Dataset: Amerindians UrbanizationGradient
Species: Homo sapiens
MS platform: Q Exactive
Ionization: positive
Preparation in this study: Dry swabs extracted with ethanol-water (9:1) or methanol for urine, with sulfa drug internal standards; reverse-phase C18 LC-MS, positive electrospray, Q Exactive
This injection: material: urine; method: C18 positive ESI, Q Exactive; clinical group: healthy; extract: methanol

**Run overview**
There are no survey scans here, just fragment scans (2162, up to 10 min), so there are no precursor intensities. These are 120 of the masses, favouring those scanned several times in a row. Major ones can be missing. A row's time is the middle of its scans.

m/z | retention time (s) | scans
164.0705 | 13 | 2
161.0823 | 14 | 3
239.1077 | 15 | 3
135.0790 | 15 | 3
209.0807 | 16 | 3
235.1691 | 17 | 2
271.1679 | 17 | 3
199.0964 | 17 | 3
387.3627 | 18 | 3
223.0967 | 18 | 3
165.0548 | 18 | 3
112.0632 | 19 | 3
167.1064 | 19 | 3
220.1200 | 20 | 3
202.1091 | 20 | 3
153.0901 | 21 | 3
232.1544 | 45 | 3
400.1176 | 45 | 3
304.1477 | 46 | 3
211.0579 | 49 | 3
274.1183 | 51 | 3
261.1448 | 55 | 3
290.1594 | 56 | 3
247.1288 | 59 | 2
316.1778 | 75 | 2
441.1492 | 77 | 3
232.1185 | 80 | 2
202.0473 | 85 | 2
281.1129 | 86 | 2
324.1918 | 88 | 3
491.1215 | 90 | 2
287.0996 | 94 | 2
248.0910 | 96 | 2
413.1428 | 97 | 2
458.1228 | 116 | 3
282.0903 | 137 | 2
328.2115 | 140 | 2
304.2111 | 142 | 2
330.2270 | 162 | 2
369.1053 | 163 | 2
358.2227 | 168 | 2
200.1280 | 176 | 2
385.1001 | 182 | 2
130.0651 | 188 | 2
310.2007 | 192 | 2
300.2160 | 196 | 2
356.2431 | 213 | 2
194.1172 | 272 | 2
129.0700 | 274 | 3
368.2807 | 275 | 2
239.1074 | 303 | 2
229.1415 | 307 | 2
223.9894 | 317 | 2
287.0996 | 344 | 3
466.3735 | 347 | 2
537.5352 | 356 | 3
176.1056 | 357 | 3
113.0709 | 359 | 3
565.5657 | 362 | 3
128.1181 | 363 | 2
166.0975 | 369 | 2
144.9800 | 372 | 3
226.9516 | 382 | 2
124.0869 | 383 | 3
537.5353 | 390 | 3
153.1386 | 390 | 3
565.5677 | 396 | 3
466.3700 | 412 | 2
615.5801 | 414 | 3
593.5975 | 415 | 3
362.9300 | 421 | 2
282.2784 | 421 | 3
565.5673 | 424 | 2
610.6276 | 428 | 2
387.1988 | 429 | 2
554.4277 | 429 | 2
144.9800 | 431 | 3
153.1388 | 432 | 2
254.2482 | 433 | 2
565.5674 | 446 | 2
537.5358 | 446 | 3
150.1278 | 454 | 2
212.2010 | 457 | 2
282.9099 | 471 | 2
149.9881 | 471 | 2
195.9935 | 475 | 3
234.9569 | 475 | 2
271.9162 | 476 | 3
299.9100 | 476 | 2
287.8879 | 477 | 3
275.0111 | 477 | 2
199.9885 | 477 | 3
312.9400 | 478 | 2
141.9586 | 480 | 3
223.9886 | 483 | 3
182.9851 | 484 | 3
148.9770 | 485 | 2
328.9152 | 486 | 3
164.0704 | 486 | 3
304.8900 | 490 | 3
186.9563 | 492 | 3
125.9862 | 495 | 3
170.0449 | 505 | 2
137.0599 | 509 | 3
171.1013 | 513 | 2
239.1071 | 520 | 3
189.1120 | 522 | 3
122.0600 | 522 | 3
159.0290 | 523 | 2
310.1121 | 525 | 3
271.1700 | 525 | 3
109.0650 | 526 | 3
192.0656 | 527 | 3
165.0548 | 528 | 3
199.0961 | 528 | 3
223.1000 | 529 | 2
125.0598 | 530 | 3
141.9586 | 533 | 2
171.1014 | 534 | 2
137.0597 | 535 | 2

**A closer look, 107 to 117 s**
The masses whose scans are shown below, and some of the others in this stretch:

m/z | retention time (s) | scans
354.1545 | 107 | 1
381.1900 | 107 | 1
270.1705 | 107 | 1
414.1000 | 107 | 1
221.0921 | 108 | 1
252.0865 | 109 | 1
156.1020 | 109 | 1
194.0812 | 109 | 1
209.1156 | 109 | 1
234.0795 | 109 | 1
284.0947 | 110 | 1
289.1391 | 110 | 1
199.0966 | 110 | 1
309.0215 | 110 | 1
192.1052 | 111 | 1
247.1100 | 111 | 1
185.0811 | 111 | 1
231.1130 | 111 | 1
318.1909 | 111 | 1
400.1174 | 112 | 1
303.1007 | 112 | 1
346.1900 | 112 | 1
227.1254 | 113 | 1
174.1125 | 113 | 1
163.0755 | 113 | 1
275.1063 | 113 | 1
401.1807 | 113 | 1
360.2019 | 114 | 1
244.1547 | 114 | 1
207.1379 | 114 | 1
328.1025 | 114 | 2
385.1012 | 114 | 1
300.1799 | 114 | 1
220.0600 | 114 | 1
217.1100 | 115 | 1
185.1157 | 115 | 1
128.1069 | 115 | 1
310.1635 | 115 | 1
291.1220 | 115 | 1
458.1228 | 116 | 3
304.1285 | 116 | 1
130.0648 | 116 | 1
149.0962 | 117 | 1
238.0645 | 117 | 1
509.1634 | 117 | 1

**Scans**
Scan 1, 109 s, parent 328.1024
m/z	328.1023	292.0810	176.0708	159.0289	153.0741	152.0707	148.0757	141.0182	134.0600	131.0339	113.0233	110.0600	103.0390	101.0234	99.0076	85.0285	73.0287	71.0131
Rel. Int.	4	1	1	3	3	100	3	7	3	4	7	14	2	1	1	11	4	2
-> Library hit: Acetaminophen glucuronide; C14H17NO8; [M+H]+; CC(=O)Nc1ccc(OC2OC(C(=O)O)C(O)C(O)C2O)cc1. No standard was run, so an isomer is possible. Belongs to Organic oxygen compounds / Organooxygen compounds.

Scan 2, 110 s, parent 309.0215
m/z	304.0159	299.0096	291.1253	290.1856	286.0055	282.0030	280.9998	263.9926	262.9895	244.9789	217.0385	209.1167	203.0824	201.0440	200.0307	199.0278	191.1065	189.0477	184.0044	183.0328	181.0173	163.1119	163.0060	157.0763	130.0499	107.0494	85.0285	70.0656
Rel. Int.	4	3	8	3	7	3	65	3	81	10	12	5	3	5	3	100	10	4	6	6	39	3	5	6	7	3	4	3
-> Reads as calcium adduct ion (CaC11H13N2O4S+). Confidence 0.67.

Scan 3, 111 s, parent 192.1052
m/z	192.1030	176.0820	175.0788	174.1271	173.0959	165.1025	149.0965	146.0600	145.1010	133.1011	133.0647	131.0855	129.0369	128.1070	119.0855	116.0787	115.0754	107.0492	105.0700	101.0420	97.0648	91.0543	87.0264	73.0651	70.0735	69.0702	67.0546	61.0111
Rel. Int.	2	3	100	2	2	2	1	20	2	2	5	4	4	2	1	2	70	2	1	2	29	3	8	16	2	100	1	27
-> The ion is C8H18NO2S+. Confidence 1.00.

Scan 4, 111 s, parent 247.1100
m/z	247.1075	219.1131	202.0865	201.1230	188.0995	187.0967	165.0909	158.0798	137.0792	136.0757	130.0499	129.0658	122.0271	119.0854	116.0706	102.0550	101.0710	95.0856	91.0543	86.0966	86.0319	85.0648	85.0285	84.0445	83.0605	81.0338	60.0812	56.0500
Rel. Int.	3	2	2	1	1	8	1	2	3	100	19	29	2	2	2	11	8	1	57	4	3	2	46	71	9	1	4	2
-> Ion C13H15N2O3+, likely [M+H]+ of C13H14N2O3; structure open. Confidence 0.92.
Ranked candidates: Phenylacetylglutamine, NC(=O)CCC(NC(=O)Cc1ccccc1)C(=O)O as [M+H-H2O]+: 8%; Antineoplaston A10, O=C1CCC(NC(=O)Cc2ccccc2)C(=O)N1 as [M+H]+: 5%; not listed: 87%

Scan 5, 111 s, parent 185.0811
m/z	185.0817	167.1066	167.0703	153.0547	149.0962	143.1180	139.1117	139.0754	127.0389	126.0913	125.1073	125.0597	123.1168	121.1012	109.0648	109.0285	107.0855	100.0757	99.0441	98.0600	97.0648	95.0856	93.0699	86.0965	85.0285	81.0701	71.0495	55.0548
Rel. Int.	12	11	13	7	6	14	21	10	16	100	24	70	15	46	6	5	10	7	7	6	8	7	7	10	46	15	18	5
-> Neutral losses: H2O to 167.0703, C2H4O2 to 125.0597. The ion is C9H13O4+.

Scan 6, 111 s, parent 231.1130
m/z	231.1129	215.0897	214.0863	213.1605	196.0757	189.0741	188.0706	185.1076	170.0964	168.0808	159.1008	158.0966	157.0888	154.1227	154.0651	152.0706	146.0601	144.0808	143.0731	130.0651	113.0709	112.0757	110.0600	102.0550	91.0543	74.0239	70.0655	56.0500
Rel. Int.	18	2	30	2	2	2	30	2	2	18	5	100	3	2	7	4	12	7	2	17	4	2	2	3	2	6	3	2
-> Assigned ions: 188.0706 C11H10NO2+, 158.0966 C11H12N+. [M+H]+ of Tetrahydroharman-3-carboxylic acid (C13H14N2O2); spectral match. CC1NC(C(=O)O)Cc2c1[nH]c1ccccc21. Class: Harmala alkaloids.

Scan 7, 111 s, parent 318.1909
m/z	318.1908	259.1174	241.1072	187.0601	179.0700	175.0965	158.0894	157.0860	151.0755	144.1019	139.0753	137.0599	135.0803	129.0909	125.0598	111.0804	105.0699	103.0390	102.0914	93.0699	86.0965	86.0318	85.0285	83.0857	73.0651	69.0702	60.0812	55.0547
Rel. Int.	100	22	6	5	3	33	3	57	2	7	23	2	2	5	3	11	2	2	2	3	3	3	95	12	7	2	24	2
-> Neutral losses: C3H9N to 259.1174. Tentatively the lipid CAR 8:1;O2 (C15H27NO6, [M+H]+). Confidence 0.52.

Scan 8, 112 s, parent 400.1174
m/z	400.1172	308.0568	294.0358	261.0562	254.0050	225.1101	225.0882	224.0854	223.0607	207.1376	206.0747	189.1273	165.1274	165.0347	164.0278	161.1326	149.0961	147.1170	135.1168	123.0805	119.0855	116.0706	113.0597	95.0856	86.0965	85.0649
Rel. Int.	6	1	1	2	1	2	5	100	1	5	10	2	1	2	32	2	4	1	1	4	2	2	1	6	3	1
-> Neutral losses: C6H8O6 to 224.0854. Formula candidates: C16H22N3O7S+, score 0.64. The first would be C16H21N3O7S as [M+H]+. Under C16H22N3O7S+: assigned ions: 224.0854 C10H14N3OS+, 207.1376 C13H19O2+, 206.0747 C10H12N3S+, 164.0278 C7H6N3S+, 95.0856 C7H11+. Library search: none.

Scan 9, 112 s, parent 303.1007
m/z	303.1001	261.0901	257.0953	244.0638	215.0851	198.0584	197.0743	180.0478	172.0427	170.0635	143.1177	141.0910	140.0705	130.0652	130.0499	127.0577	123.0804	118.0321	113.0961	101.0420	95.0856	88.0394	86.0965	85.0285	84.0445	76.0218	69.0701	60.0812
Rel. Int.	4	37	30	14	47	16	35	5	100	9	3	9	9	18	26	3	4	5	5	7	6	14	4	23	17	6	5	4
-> Neutral losses: C2H2O to 261.0901, CH2O2 to 257.0953. Ion C12H19N2O5S+, likely [M+H]+ of C12H18N2O5S; structure open. Confidence 0.87. Class: Carboxylic acids and derivatives.

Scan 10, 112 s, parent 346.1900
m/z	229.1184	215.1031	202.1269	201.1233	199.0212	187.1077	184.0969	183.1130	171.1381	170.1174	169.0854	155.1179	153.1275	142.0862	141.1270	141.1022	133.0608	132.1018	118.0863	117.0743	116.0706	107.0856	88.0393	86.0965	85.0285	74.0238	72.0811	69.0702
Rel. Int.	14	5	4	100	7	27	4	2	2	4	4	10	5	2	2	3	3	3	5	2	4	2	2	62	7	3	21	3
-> Small ions: 86.0965 C5H12N+, 85.0285 C4H5O2+, 72.0811 C4H10N+. Often a marker: 86.0965 (leucine or isoleucine immonium); isomers are possible. Formula: undetermined. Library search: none.

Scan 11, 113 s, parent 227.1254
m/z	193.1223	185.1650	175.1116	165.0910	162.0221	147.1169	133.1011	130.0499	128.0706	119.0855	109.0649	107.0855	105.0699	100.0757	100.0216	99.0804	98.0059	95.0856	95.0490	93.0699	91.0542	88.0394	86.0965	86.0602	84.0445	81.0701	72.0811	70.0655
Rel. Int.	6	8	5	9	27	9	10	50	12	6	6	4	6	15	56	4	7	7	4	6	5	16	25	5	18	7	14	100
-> Small ions: 86.0965 C5H12N+, 72.0811 C4H10N+, 70.0655 C4H8N+. Often a marker: 86.0965 (leucine or isoleucine immonium), 70.0655 (proline immonium); isomers are possible. Formula: undetermined. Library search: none.

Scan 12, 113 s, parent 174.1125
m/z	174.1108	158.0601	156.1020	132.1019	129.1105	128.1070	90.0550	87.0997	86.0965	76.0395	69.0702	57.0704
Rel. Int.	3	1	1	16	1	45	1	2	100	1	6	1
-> Neutral losses: C2H2O to 132.1019, CH2O2 to 128.1070. Tentatively N-acetyl-l-leucine, CC(=O)NC(CC(C)C)C(=O)O or a related isomer (C8H15NO3, [M+H]+). Confidence 0.64. Class: Carboxylic acids and derivatives.

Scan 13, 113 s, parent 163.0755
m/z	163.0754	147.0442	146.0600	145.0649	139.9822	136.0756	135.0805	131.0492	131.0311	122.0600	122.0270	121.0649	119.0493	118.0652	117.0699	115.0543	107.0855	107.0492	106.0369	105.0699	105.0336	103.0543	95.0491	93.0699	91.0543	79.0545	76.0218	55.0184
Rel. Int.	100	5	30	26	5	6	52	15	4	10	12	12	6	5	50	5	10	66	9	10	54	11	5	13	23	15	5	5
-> Peaks explained: 135.0805 C9H11O+, 117.0699 C9H9+, 107.0492 C7H7O+, 105.0336 C7H5O+. The ion is C10H11O2+. Confidence 1.00.

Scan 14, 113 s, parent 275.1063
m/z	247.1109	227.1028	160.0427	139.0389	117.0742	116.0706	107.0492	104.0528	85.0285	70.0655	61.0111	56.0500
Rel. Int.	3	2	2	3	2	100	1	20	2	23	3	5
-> Assigned product ions: 116.0706 C5H10NO2+, 70.0655 C4H8N+. Ion C11H19N2O4S+, likely [M+H]+ of C11H18N2O4S; structure open. Confidence 1.00. Class: Carboxylic acids and derivatives.
Ranked candidates for C11H18N2O4S [M+H]+: CSCCC(NC=O)C(=O)N1CCCC1C(=O)O (in silico): 23%; not listed: 77%

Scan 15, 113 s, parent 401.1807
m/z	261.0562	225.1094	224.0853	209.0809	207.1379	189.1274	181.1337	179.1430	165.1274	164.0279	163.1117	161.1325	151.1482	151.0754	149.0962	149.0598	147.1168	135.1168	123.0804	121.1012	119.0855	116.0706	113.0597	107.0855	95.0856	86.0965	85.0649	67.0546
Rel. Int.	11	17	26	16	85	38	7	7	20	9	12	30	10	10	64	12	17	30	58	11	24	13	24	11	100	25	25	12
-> Small ions: 161.1325 C12H17+, 149.0962 C10H13O+, 135.1168 C10H15+, 95.0856 C7H11+, 85.0649 C5H9O+. Formula: undetermined. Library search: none.

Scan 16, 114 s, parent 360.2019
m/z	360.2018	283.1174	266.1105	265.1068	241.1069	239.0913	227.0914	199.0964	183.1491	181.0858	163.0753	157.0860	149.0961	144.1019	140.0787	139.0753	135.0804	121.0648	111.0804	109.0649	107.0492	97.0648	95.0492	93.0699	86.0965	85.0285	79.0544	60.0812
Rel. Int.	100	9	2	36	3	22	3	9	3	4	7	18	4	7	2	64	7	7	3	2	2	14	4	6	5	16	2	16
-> Ion C17H30NO7+, likely [M+H]+ of C17H29NO7; structure open. Confidence 0.93. Class: Fatty Acyls.

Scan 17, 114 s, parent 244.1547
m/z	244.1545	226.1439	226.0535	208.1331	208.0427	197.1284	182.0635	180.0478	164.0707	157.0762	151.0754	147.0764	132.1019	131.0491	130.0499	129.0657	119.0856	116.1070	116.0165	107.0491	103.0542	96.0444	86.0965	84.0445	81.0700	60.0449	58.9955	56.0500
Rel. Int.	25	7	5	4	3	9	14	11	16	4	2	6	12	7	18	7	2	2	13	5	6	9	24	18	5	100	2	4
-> Ion formula probably C12H22NO4+. Confidence 0.78.

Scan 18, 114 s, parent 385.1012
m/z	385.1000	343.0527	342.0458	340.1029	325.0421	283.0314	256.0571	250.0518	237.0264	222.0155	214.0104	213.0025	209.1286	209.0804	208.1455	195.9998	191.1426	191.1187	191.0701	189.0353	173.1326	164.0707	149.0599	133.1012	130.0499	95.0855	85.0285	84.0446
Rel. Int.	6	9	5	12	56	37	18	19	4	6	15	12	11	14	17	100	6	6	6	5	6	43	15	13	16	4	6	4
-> Small ions: 173.1326 C13H17+, 133.1012 C10H13+, 130.0499 C5H8NO3+, 85.0285 C4H5O2+. Formula: undetermined. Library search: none.

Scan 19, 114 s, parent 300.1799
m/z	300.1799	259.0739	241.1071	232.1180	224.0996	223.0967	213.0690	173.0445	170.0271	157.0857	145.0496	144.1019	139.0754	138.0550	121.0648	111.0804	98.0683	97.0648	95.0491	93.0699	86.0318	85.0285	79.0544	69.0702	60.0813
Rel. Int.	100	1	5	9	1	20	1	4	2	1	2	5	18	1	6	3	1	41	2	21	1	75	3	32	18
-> Fragments: 97.0648 C6H9O+, 85.0285 C4H5O2+, 69.0702 C5H9+. CAR 8:2;O, C15H25NO5, [M+H]+; acylcarnitine by its class-specific fragments. The places of the oxygens and of any double bond are not determined.

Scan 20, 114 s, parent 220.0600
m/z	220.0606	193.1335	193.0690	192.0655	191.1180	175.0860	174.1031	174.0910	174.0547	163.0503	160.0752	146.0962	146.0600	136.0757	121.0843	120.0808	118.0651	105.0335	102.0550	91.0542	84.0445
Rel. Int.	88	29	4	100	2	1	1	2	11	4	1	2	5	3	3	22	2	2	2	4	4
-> Assigned ions: 192.0655 C10H10NO3+, 120.0808 C8H10N+. Ion C11H10NO4+, likely [M+H]+ of C11H9NO4; structure open. Confidence 0.96. Class: Quinolines and derivatives.
Ranked candidates for C11H9NO4 [M+H]+: 4-hydroxy-8-methoxyquinoline-2-carboxylic acid, COc1cccc2c(O)cc(C(=O)O)nc12: 21%; 3-hydroxy-1-methyl-4-oxoquinoline-2-carboxylic acid, Cn1c(C(=O)O)c(O)c(=O)c2ccccc21: 3%; not listed: 76%

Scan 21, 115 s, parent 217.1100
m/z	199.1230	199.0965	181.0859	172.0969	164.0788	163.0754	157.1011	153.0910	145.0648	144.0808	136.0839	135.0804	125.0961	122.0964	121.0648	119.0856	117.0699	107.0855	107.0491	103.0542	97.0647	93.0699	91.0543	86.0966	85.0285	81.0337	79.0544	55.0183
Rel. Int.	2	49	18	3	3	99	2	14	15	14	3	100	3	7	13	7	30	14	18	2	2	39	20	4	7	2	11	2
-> Small ions: 144.0808 C10H10N+, 122.0964 C8H12N+, 107.0855 C8H11+, 93.0699 C7H9+, 79.0544 C6H7+. Formula: undetermined. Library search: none.

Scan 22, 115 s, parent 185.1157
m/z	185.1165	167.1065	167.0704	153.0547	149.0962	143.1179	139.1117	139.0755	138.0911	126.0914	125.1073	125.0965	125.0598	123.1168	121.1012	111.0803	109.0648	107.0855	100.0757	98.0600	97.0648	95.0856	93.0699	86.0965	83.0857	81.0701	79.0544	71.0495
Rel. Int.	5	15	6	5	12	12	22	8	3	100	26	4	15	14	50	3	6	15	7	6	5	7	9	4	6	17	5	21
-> Assigned product ions: 139.1117 C9H15O+, 125.0598 C7H9O2+, 121.1012 C9H13+, 107.0855 C8H11+, 81.0701 C6H9+, 71.0495 C4H7O+. The ion is C10H17O3+. Confidence 0.91.

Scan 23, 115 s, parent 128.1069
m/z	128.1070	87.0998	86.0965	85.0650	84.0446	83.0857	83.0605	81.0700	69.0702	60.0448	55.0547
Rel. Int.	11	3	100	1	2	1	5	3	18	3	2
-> The ion is C7H14NO+. Confidence 0.99.
Ranked candidates for C7H13NO [M+H]+: N-pent-4-enylacetamide, C=CCCCNC(C)=O: 16%; N-[(E)-pent-2-en-2-yl]acetamide, CCC=C(C)NC(C)=O: 3%; not listed: 81%

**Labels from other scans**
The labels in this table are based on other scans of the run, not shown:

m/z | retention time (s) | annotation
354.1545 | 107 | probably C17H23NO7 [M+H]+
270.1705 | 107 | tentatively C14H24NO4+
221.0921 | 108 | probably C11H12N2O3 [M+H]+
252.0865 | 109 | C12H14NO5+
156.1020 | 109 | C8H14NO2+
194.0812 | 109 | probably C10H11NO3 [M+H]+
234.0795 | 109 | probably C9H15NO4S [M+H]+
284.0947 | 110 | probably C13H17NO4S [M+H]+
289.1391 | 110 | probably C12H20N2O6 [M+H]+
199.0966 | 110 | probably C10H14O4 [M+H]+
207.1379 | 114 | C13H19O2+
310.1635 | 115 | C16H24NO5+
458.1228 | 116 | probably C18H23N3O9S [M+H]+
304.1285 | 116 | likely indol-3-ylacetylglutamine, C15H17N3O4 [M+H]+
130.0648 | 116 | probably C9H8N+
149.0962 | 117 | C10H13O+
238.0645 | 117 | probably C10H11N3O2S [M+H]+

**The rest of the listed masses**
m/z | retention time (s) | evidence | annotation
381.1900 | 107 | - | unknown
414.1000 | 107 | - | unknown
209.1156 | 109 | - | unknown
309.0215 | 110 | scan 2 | probably a calcium adduct ion
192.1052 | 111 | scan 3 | C8H18NO2S+
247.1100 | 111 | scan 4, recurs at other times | probably C13H14N2O3 [M+H]+ (perhaps background, or a peak's tail)
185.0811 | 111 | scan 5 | probably C9H13O4+
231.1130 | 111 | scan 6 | putatively Tetrahydroharman-3-carboxylic acid, C13H14N2O2 [M+H]+
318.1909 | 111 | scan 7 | tentatively CAR 8:1;O2, C15H27NO6 [M+H]+
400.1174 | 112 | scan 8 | unknown
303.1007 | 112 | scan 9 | probably C12H18N2O5S [M+H]+
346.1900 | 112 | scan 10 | unknown
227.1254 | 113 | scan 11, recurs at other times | unknown (perhaps background, or a peak's tail)
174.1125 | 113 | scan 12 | tentatively N-acetyl-l-leucine or an isomer, C8H15NO3 [M+H]+
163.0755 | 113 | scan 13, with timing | probably [M+H-2H2O]+ of the molecule that gives 199.0966 (C10H14O4)
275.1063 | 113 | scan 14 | probably C11H18N2O4S [M+H]+
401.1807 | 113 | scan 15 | unknown
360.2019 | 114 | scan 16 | probably C17H29NO7 [M+H]+
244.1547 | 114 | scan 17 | tentatively C12H22NO4+
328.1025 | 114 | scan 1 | putatively Acetaminophen glucuronide or an isomer, C14H17NO8 [M+H]+
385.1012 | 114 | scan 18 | unknown
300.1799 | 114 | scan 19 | CAR 8:2;O, C15H25NO5 [M+H]+
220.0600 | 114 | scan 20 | probably C11H9NO4 [M+H]+
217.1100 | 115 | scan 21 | unknown
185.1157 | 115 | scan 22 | C10H17O3+
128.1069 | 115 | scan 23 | C7H14NO+
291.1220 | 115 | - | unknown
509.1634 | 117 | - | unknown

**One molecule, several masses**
- At 110 s, 2 masses probably come from one molecule, C10H14O4: 199.0966 [M+H]+ and 163.0755 [M+H-2H2O]+.